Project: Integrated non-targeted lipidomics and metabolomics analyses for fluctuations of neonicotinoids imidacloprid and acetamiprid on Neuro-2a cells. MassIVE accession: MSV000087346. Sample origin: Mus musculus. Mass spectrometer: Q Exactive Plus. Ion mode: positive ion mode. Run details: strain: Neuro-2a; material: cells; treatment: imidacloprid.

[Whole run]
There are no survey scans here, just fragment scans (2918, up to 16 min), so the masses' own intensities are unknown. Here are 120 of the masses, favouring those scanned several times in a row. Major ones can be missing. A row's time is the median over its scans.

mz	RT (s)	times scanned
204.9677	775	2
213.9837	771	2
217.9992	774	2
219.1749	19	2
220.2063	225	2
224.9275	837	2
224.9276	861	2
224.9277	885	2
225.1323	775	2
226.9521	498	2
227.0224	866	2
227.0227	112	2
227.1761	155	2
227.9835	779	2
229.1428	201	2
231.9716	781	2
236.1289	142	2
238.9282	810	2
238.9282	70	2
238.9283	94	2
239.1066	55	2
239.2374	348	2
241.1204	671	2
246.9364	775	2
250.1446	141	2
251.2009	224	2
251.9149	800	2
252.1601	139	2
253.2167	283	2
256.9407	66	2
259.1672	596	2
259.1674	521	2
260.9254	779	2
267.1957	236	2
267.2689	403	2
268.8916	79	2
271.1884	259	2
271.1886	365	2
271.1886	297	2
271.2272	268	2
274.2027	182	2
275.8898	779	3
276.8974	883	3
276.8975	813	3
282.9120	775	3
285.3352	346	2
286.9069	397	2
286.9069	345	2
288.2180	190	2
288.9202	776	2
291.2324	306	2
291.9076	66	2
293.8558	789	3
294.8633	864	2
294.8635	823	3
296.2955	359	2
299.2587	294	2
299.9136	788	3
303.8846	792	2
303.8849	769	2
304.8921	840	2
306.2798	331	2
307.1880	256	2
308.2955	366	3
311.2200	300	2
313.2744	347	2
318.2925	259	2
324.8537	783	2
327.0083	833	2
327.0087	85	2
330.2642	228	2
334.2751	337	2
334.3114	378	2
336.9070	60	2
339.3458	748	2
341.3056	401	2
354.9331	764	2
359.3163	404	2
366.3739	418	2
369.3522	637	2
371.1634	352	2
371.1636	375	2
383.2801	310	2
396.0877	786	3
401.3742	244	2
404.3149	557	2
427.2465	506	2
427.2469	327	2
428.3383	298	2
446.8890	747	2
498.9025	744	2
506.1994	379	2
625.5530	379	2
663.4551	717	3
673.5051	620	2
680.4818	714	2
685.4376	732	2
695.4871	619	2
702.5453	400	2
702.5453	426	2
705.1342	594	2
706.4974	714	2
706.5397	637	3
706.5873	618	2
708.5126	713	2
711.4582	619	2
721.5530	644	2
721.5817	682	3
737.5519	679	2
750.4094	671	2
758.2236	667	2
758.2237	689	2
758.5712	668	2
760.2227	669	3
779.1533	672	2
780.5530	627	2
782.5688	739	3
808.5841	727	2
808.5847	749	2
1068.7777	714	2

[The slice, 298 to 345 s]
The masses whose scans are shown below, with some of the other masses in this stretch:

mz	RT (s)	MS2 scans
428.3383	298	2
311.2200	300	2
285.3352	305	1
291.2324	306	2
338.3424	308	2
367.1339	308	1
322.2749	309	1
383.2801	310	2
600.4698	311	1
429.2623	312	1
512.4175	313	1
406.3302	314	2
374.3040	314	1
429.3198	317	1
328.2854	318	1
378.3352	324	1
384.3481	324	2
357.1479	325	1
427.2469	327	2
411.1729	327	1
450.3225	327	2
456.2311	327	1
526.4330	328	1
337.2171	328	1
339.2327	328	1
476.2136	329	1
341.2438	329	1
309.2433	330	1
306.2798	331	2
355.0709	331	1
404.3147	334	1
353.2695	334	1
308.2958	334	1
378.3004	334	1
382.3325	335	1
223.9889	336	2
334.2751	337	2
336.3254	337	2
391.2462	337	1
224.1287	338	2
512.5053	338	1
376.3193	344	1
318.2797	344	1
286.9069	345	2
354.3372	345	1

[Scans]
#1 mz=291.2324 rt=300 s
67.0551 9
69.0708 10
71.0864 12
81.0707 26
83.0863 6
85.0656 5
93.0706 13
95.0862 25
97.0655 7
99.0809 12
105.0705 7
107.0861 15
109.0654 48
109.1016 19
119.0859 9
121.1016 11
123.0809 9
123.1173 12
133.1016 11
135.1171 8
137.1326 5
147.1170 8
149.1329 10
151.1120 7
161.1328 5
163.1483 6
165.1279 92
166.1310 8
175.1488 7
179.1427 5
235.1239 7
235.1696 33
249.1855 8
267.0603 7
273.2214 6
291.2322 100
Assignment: Composition C19H31O2+; not identified further.
Peaks: 291.2322 C19H31O2+ precursor; 249.1855 C16H25O2+ (C3H6 lost); 235.1696 C15H23O2+ (C4H8 lost); 175.1488 C13H19+ (C6H12O2 lost); 165.1279 C11H17O+ (C8H14O lost); 163.1483 C12H19+ (C7H12O2 lost); 161.1328 C12H17+ (C7H14O2 lost); 151.1120 C10H15O+ (C9H16O lost); 149.1329 C11H17+ (C8H14O2 lost); 147.1170 C11H15+ (C8H16O2 lost); 137.1326 C10H17+ (C9H14O2 lost); 135.1171 C10H15+ (C9H16O2 lost); 133.1016 C10H13+ (C9H18O2 lost); 123.1173 C9H15+ (C10H16O2 lost); 123.0809 C8H11O+ (C11H20O lost); 121.1016 C9H13+ (C10H18O2 lost); 119.0859 C9H11+ (C10H20O2 lost); 109.1016 C8H13+ (C11H18O2 lost); 109.0654 C7H9O+ (C12H22O lost); 107.0861 C8H11+ (C11H20O2 lost); 105.0705 C8H9+ (C11H22O2 lost); 99.0809 C6H11O+ (C13H20O lost); 97.0655 C6H9O+ (C13H22O lost); 95.0862 C7H11+ (C12H20O2 lost); 93.0706 C7H9+ (C12H22O2 lost); 85.0656 C5H9O+; 83.0863 C6H11+; 81.0707 C6H9+; 71.0864 C5H11+; 69.0708 C5H9+; 67.0551 C5H7+

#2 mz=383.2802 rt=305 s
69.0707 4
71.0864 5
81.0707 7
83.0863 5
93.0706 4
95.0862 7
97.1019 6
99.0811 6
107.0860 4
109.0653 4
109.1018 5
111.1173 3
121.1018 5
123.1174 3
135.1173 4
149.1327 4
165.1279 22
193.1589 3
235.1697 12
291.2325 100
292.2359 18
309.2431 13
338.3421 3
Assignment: Ion C22H39O5+, likely [M+H]+ of C22H38O5; structure open. Likely class: Fatty Acyls.
Peaks: 309.2431 C19H33O3+ (C3H6O2 lost); 291.2325 C19H31O2+ (C3H8O3 lost); 235.1697 C15H23O2+ (C7H16O3 lost); 165.1279 C11H17O+; 149.1327 C11H17+; 135.1173 C10H15+; 121.1018 C9H13+; 109.1018 C8H13+; 109.0653 C7H9O+; 107.0860 C8H11+; 99.0811 C6H11O+; 97.1019 C7H13+; 95.0862 C7H11+; 83.0863 C6H11+; 81.0707 C6H9+; 71.0864 C5H11+
Structure candidates for C22H38O5 [M+H]+, most likely first: CCCCCc1cc(C)c(CCCCCCCCC(=O)OCC(O)CO)o1 (in silico) (8%); CCCCc1oc(CCCCCCCCC(=O)OCC(O)CO)c(C)c1C (in silico) (4%); none of these (88%)

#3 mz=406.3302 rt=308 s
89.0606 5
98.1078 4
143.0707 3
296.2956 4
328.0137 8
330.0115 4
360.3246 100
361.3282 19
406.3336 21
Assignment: Composition C23H45NNaO3+; not identified further. Another ion of the same compound would help confirm this.
Peaks: 406.3336 C23H45NNaO3+ precursor; 360.3246 C22H43NNaO+ (CH2O2 lost); 296.2956 C19H38NO+ (C4H7NaO2 lost)

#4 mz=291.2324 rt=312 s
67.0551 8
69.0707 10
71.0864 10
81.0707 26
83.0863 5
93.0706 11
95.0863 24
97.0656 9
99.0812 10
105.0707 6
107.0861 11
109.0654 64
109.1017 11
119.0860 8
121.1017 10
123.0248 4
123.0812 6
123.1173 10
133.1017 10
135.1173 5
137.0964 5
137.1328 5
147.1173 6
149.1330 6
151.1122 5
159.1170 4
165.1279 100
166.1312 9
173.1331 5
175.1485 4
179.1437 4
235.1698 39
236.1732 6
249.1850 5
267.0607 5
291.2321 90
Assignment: Composition C19H31O2+; not identified further.
Peaks: 291.2321 C19H31O2+ precursor; 235.1698 C15H23O2+ (C4H8 lost); 179.1437 C12H19O+ (C7H12O lost); 175.1485 C13H19+ (C6H12O2 lost); 173.1331 C13H17+ (C6H14O2 lost); 165.1279 C11H17O+ (C8H14O lost); 151.1122 C10H15O+ (C9H16O lost); 149.1330 C11H17+ (C8H14O2 lost); 147.1173 C11H15+ (C8H16O2 lost); 137.1328 C10H17+ (C9H14O2 lost); 137.0964 C9H13O+ (C10H18O lost); 135.1173 C10H15+ (C9H16O2 lost); 133.1017 C10H13+ (C9H18O2 lost); 123.1173 C9H15+ (C10H16O2 lost); 123.0812 C8H11O+ (C11H20O lost); 121.1017 C9H13+ (C10H18O2 lost); 119.0860 C9H11+ (C10H20O2 lost); 109.1017 C8H13+ (C11H18O2 lost); 109.0654 C7H9O+ (C12H22O lost); 107.0861 C8H11+ (C11H20O2 lost); 105.0707 C8H9+ (C11H22O2 lost); 99.0812 C6H11O+ (C13H20O lost); 97.0656 C6H9O+ (C13H22O lost); 95.0863 C7H11+ (C12H20O2 lost); 93.0706 C7H9+ (C12H22O2 lost); 83.0863 C6H11+; 81.0707 C6H9+; 71.0864 C5H11+; 69.0707 C5H9+; 67.0551 C5H7+

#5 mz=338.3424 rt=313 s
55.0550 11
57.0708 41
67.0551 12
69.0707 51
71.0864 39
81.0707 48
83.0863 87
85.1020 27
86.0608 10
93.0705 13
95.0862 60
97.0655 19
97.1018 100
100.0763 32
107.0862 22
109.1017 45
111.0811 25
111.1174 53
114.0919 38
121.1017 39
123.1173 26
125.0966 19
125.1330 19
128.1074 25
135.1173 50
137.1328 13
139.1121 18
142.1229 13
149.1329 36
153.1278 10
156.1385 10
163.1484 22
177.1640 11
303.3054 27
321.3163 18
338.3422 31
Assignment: C22H43NO, seen as [M+H]+: FA 22:1 amide.
Peaks: 338.3422 C22H44NO+ precursor; 321.3163 C22H41O+ (NH3 lost); 303.3054 C22H39+ (H2O + NH3 lost); 177.1640 C13H21+; 163.1484 C12H19+; 156.1385 C9H18NO+ (C13H26 lost); 153.1278 C10H17O+ (C12H27N lost); 149.1329 C11H17+; 142.1229 C8H16NO+ (C14H28 lost); 139.1121 C9H15O+ (C13H29N lost); 137.1328 C10H17+; 135.1173 C10H15+; 128.1074 C7H14NO+; 125.1330 C9H17+; 125.0966 C8H13O+; 123.1173 C9H15+; 121.1017 C9H13+; 114.0919 C6H12NO+; 111.1174 C8H15+; 111.0811 C7H11O+; 109.1017 C8H13+; 107.0862 C8H11+; 100.0763 C5H10NO+; 97.1018 C7H13+; 97.0655 C6H9O+; 95.0862 C7H11+; 93.0705 C7H9+; 86.0608 C4H8NO+; 85.1020 C6H13+; 83.0863 C6H11+; 81.0707 C6H9+; 71.0864 C5H11+; 69.0707 C5H9+; 67.0551 C5H7+; 57.0708 C4H9+

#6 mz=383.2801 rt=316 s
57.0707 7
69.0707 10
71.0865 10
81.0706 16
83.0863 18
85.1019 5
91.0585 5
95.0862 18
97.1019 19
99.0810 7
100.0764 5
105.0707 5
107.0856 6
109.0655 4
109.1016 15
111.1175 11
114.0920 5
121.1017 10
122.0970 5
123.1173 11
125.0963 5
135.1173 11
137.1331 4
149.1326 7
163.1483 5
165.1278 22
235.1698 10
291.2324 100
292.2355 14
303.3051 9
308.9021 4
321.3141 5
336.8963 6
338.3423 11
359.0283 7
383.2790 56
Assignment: Ion C22H39O5+, likely [M+H]+ of C22H38O5; structure open.
Peaks: 383.2790 C22H39O5+ precursor; 291.2324 C19H31O2+ (C3H8O3 lost); 235.1698 C15H23O2+ (C7H16O3 lost); 165.1278 C11H17O+; 163.1483 C12H19+; 149.1326 C11H17+; 137.1331 C10H17+; 135.1173 C10H15+; 125.0963 C8H13O+; 123.1173 C9H15+; 121.1017 C9H13+; 111.1175 C8H15+; 109.1016 C8H13+; 109.0655 C7H9O+; 107.0856 C8H11+; 105.0707 C8H9+; 99.0810 C6H11O+; 97.1019 C7H13+; 95.0862 C7H11+; 85.1019 C6H13+; 83.0863 C6H11+; 81.0706 C6H9+; 71.0865 C5H11+; 69.0707 C5H9+; 57.0707 C4H9+
Structure candidates for C22H38O5 [M+H]+, most likely first: CCCCCc1cc(C)c(CCCCCCCCC(=O)OCC(O)CO)o1 (in silico) (12%); CCCCc1oc(CCCCCCCCC(=O)OCC(O)CO)c(C)c1C (in silico) (3%); none of these (85%)

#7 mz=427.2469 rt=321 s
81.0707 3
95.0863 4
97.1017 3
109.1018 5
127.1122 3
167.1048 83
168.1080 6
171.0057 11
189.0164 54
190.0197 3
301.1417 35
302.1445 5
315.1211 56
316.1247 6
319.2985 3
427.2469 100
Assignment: Ion C24H36NaO5+, likely [M+Na]+ of C24H36O5; structure open.
Peaks: 427.2469 C24H36NaO5+ precursor; 315.1211 C16H20NaO5+ (C8H16 lost); 301.1417 C16H22NaO4+ (C8H14O lost); 189.0164 C8H6NaO4+; 167.1048 C8H16NaO2+; 109.1018 C8H13+; 95.0863 C7H11+
Structure candidates for C24H36O5 [M+Na]+, most likely first: CCCCC(CC)COC(=O)c1ccccc1C(=O)OCC(CC)CCC(C)=O (in silico) (8%); 2-O-octanoyl 1-O-octyl benzene-1,2-dicarboxylate, CCCCCCCCOC(=O)c1ccccc1C(=O)OC(=O)CCCCCCC (5%); none of these (87%)

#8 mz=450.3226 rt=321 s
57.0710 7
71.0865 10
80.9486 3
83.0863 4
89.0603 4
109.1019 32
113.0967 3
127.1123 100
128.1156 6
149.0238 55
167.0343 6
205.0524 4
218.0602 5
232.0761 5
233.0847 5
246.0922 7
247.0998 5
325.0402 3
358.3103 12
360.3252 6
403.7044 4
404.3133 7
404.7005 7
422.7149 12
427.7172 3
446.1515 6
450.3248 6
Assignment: Ion formula probably C26H44NO5+.
Peaks: 450.3248 C26H44NO5+ precursor; 167.0343 C8H7O4+; 149.0238 C8H5O3+; 127.1123 C8H15O+; 109.1019 C8H13+; 83.0863 C6H11+; 71.0865 C5H11+; 57.0710 C4H9+

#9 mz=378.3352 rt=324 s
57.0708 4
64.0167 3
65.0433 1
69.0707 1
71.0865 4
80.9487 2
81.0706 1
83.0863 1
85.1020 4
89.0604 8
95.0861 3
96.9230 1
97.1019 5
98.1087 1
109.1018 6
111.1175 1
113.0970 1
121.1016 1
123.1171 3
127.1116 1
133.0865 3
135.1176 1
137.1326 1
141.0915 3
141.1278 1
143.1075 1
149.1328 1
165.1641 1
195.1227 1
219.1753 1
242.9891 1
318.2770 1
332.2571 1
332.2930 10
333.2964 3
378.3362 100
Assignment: Composition C22H45NNaO2+; not identified further. Another ion of the same compound would help confirm this.
Peaks: 378.3362 C22H45NNaO2+ precursor; 332.2930 C20H39NNaO+ (C2H6O lost); 318.2770 C19H37NNaO+ (C3H8O lost); 165.1641 C12H21+; 149.1328 C11H17+; 143.1075 C8H15O2+; 141.1278 C9H17O+; 141.0915 C8H13O2+; 137.1326 C10H17+; 135.1176 C10H15+; 127.1116 C8H15O+; 123.1171 C9H15+; 121.1016 C9H13+; 113.0970 C7H13O+; 111.1175 C8H15+; 109.1018 C8H13+; 97.1019 C7H13+; 95.0861 C7H11+; 85.1020 C6H13+; 83.0863 C6H11+; 81.0706 C6H9+; 71.0865 C5H11+; 69.0707 C5H9+; 64.0167 C2H3NNa+; 57.0708 C4H9+

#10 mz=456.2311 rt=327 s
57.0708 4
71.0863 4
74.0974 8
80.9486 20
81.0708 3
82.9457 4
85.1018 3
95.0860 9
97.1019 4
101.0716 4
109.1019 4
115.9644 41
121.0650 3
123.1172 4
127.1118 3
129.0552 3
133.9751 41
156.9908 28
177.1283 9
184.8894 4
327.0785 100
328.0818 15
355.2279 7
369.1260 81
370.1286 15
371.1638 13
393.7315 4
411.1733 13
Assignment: Losses from the precursor: C2H7N to 411.1733. Fragments with one fitting formula: 95.0860 C7H11+, 74.0974 C4H12N+. No formula scored well. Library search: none.

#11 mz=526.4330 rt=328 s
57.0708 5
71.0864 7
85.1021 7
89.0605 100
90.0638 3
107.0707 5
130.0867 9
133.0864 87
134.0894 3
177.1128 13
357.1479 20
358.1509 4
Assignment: Ion C27H60NO8+, likely [M+NH4]+ of C27H56O8; structure open.
Peaks: 107.0707 C4H11O3+; 85.1021 C6H13+; 71.0864 C5H11+; 57.0708 C4H9+
Structure candidates for C27H56O8 [M+NH4]+, most likely first: CCCCCCCCCCCCCOCCOCCOCCOCCOCCOCCOCCO (19%); CCCCCCCCCCCC(C)OCCOCCOCCOCCOCCOCCOCCO (in silico) (10%); none of these (71%)

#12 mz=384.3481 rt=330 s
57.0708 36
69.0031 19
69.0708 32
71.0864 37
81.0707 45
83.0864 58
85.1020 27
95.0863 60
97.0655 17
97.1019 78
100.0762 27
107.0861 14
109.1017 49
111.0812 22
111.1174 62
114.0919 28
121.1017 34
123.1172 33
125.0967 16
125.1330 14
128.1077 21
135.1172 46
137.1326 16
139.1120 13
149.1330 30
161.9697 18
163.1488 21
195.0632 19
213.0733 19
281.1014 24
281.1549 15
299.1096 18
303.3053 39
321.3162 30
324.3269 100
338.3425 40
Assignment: Ion C23H46NO3+, likely [M+H]+ of C23H45NO3; structure open.
Peaks: 338.3425 C22H44NO+ (CH2O2 lost); 324.3269 C21H42NO+ (C2H4O2 lost); 321.3162 C22H41O+ (CH5NO2 lost); 303.3053 C22H39+; 163.1488 C12H19+; 149.1330 C11H17+; 139.1120 C9H15O+; 137.1326 C10H17+; 135.1172 C10H15+; 128.1077 C7H14NO+; 125.1330 C9H17+; 125.0967 C8H13O+; 123.1172 C9H15+; 121.1017 C9H13+; 114.0919 C6H12NO+; 111.1174 C8H15+; 111.0812 C7H11O+; 109.1017 C8H13+; 107.0861 C8H11+; 100.0762 C5H10NO+; 97.1019 C7H13+; 97.0655 C6H9O+; 95.0863 C7H11+; 85.1020 C6H13+; 83.0864 C6H11+; 81.0707 C6H9+; 71.0864 C5H11+; 69.0708 C5H9+; 57.0708 C4H9+

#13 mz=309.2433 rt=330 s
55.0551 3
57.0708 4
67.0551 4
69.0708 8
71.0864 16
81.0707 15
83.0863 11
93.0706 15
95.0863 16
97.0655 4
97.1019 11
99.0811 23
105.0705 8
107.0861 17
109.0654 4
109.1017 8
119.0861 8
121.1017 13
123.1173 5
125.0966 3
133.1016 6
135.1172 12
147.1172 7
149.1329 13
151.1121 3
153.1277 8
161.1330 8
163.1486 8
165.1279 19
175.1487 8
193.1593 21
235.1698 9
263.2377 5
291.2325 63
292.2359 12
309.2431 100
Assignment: Composition C19H33O3+; not identified further.
Peaks: 309.2431 C19H33O3+ precursor; 291.2325 C19H31O2+ (H2O lost); 263.2377 C18H31O+ (CH2O2 lost); 235.1698 C15H23O2+ (C4H10O lost); 193.1593 C13H21O+ (C6H12O2 lost); 175.1487 C13H19+ (C6H14O3 lost); 165.1279 C11H17O+ (C8H16O2 lost); 163.1486 C12H19+ (C7H14O3 lost); 161.1330 C12H17+ (C7H16O3 lost); 153.1277 C10H17O+ (C9H16O2 lost); 151.1121 C10H15O+ (C9H18O2 lost); 149.1329 C11H17+ (C8H16O3 lost); 147.1172 C11H15+ (C8H18O3 lost); 135.1172 C10H15+ (C9H18O3 lost); 133.1016 C10H13+ (C9H20O3 lost); 125.0966 C8H13O+ (C11H20O2 lost); 123.1173 C9H15+ (C10H18O3 lost); 121.1017 C9H13+ (C10H20O3 lost); 119.0861 C9H11+ (C10H22O3 lost); 109.1017 C8H13+; 109.0654 C7H9O+; 107.0861 C8H11+; 105.0705 C8H9+; 99.0811 C6H11O+; 97.1019 C7H13+; 97.0655 C6H9O+; 95.0863 C7H11+; 93.0706 C7H9+; 83.0863 C6H11+; 81.0707 C6H9+; 71.0864 C5H11+; 69.0708 C5H9+; 67.0551 C5H7+; 57.0708 C4H9+; 55.0551 C4H7+

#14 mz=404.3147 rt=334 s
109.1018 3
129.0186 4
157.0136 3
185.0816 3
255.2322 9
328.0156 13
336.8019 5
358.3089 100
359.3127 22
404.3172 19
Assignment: Composition C23H43NNaO3+; not identified further. Another ion of the same compound would help confirm this.
Peaks: 404.3172 C23H43NNaO3+ precursor; 358.3089 C22H41NNaO+ (CH2O2 lost); 255.2322 C16H31O2+ (C7H12NNaO lost)

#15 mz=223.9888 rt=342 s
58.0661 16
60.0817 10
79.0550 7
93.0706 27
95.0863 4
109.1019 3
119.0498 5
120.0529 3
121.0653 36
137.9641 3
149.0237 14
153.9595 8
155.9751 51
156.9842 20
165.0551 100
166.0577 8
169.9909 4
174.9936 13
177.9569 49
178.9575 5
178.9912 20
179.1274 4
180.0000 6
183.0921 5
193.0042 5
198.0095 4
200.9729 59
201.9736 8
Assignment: Likely inorganic or metal-containing ion. A better scan would help confirm this.

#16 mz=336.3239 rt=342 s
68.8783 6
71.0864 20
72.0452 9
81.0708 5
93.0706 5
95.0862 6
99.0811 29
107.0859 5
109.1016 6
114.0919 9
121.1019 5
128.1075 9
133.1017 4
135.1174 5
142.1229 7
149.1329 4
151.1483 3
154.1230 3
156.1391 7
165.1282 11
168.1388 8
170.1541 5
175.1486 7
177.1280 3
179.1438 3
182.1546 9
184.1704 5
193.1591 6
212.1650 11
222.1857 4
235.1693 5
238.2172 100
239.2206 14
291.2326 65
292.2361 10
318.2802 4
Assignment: Fragments with one fitting formula: 135.1174 C10H15+, 128.1075 C7H14NO+, 114.0919 C6H12NO+, 109.1016 C8H13+, 99.0811 C6H11O+, 95.0862 C7H11+, 93.0706 C7H9+, 81.0708 C6H9+, 72.0452 C3H6NO+, 71.0864 C5H11+. No formula scored well. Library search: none.

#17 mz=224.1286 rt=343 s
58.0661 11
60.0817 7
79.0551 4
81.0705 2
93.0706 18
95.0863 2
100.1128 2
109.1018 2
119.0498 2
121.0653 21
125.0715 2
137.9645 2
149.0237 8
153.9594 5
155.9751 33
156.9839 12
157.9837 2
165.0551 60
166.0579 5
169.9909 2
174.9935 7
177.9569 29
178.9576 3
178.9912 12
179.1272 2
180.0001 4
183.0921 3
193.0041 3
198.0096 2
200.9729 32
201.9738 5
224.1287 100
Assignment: Ion formula probably C12H18NO3+.

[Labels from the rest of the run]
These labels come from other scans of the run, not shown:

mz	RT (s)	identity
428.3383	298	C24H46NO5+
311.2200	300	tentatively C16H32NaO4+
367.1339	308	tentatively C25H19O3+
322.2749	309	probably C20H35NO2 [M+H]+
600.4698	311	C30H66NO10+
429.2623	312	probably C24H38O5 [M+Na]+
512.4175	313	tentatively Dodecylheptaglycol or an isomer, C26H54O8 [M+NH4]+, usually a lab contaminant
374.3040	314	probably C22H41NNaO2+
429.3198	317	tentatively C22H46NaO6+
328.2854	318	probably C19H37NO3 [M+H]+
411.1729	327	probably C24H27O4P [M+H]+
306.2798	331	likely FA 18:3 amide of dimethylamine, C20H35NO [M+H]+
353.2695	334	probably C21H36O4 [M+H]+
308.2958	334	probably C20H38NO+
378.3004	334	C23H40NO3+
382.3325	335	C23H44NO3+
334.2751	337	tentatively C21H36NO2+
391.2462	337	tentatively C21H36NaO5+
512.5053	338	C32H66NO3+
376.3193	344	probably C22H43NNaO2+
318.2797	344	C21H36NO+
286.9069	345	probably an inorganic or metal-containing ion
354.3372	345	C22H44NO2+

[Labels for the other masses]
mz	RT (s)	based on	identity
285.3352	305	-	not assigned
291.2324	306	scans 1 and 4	C19H31O2+
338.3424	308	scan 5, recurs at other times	putatively FA 22:1 amide, C22H43NO [M+H]+, usually a lab contaminant (perhaps background, or a peak's tail)
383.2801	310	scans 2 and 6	probably C22H38O5 [M+H]+
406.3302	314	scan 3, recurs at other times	probably C23H45NNaO3+ (perhaps background, or a peak's tail)
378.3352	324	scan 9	probably C22H45NNaO2+
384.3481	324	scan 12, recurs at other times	probably C23H45NO3 [M+H]+ (perhaps background, or a peak's tail)
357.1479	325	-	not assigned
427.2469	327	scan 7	probably C24H36O5 [M+Na]+
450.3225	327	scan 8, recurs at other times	tentatively C26H44NO5+ (perhaps background, or a peak's tail)
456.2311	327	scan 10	not assigned
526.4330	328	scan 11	probably C27H56O8 [M+NH4]+
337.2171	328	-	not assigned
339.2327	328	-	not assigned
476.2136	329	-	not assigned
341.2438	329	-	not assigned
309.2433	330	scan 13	C19H33O3+
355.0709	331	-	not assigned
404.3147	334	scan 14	probably C23H43NNaO3+
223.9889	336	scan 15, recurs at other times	probably an inorganic or metal-containing ion (perhaps background, or a peak's tail)
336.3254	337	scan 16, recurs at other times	not assigned (perhaps background, or a peak's tail)
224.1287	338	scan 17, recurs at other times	tentatively C12H18NO3+ (perhaps background, or a peak's tail)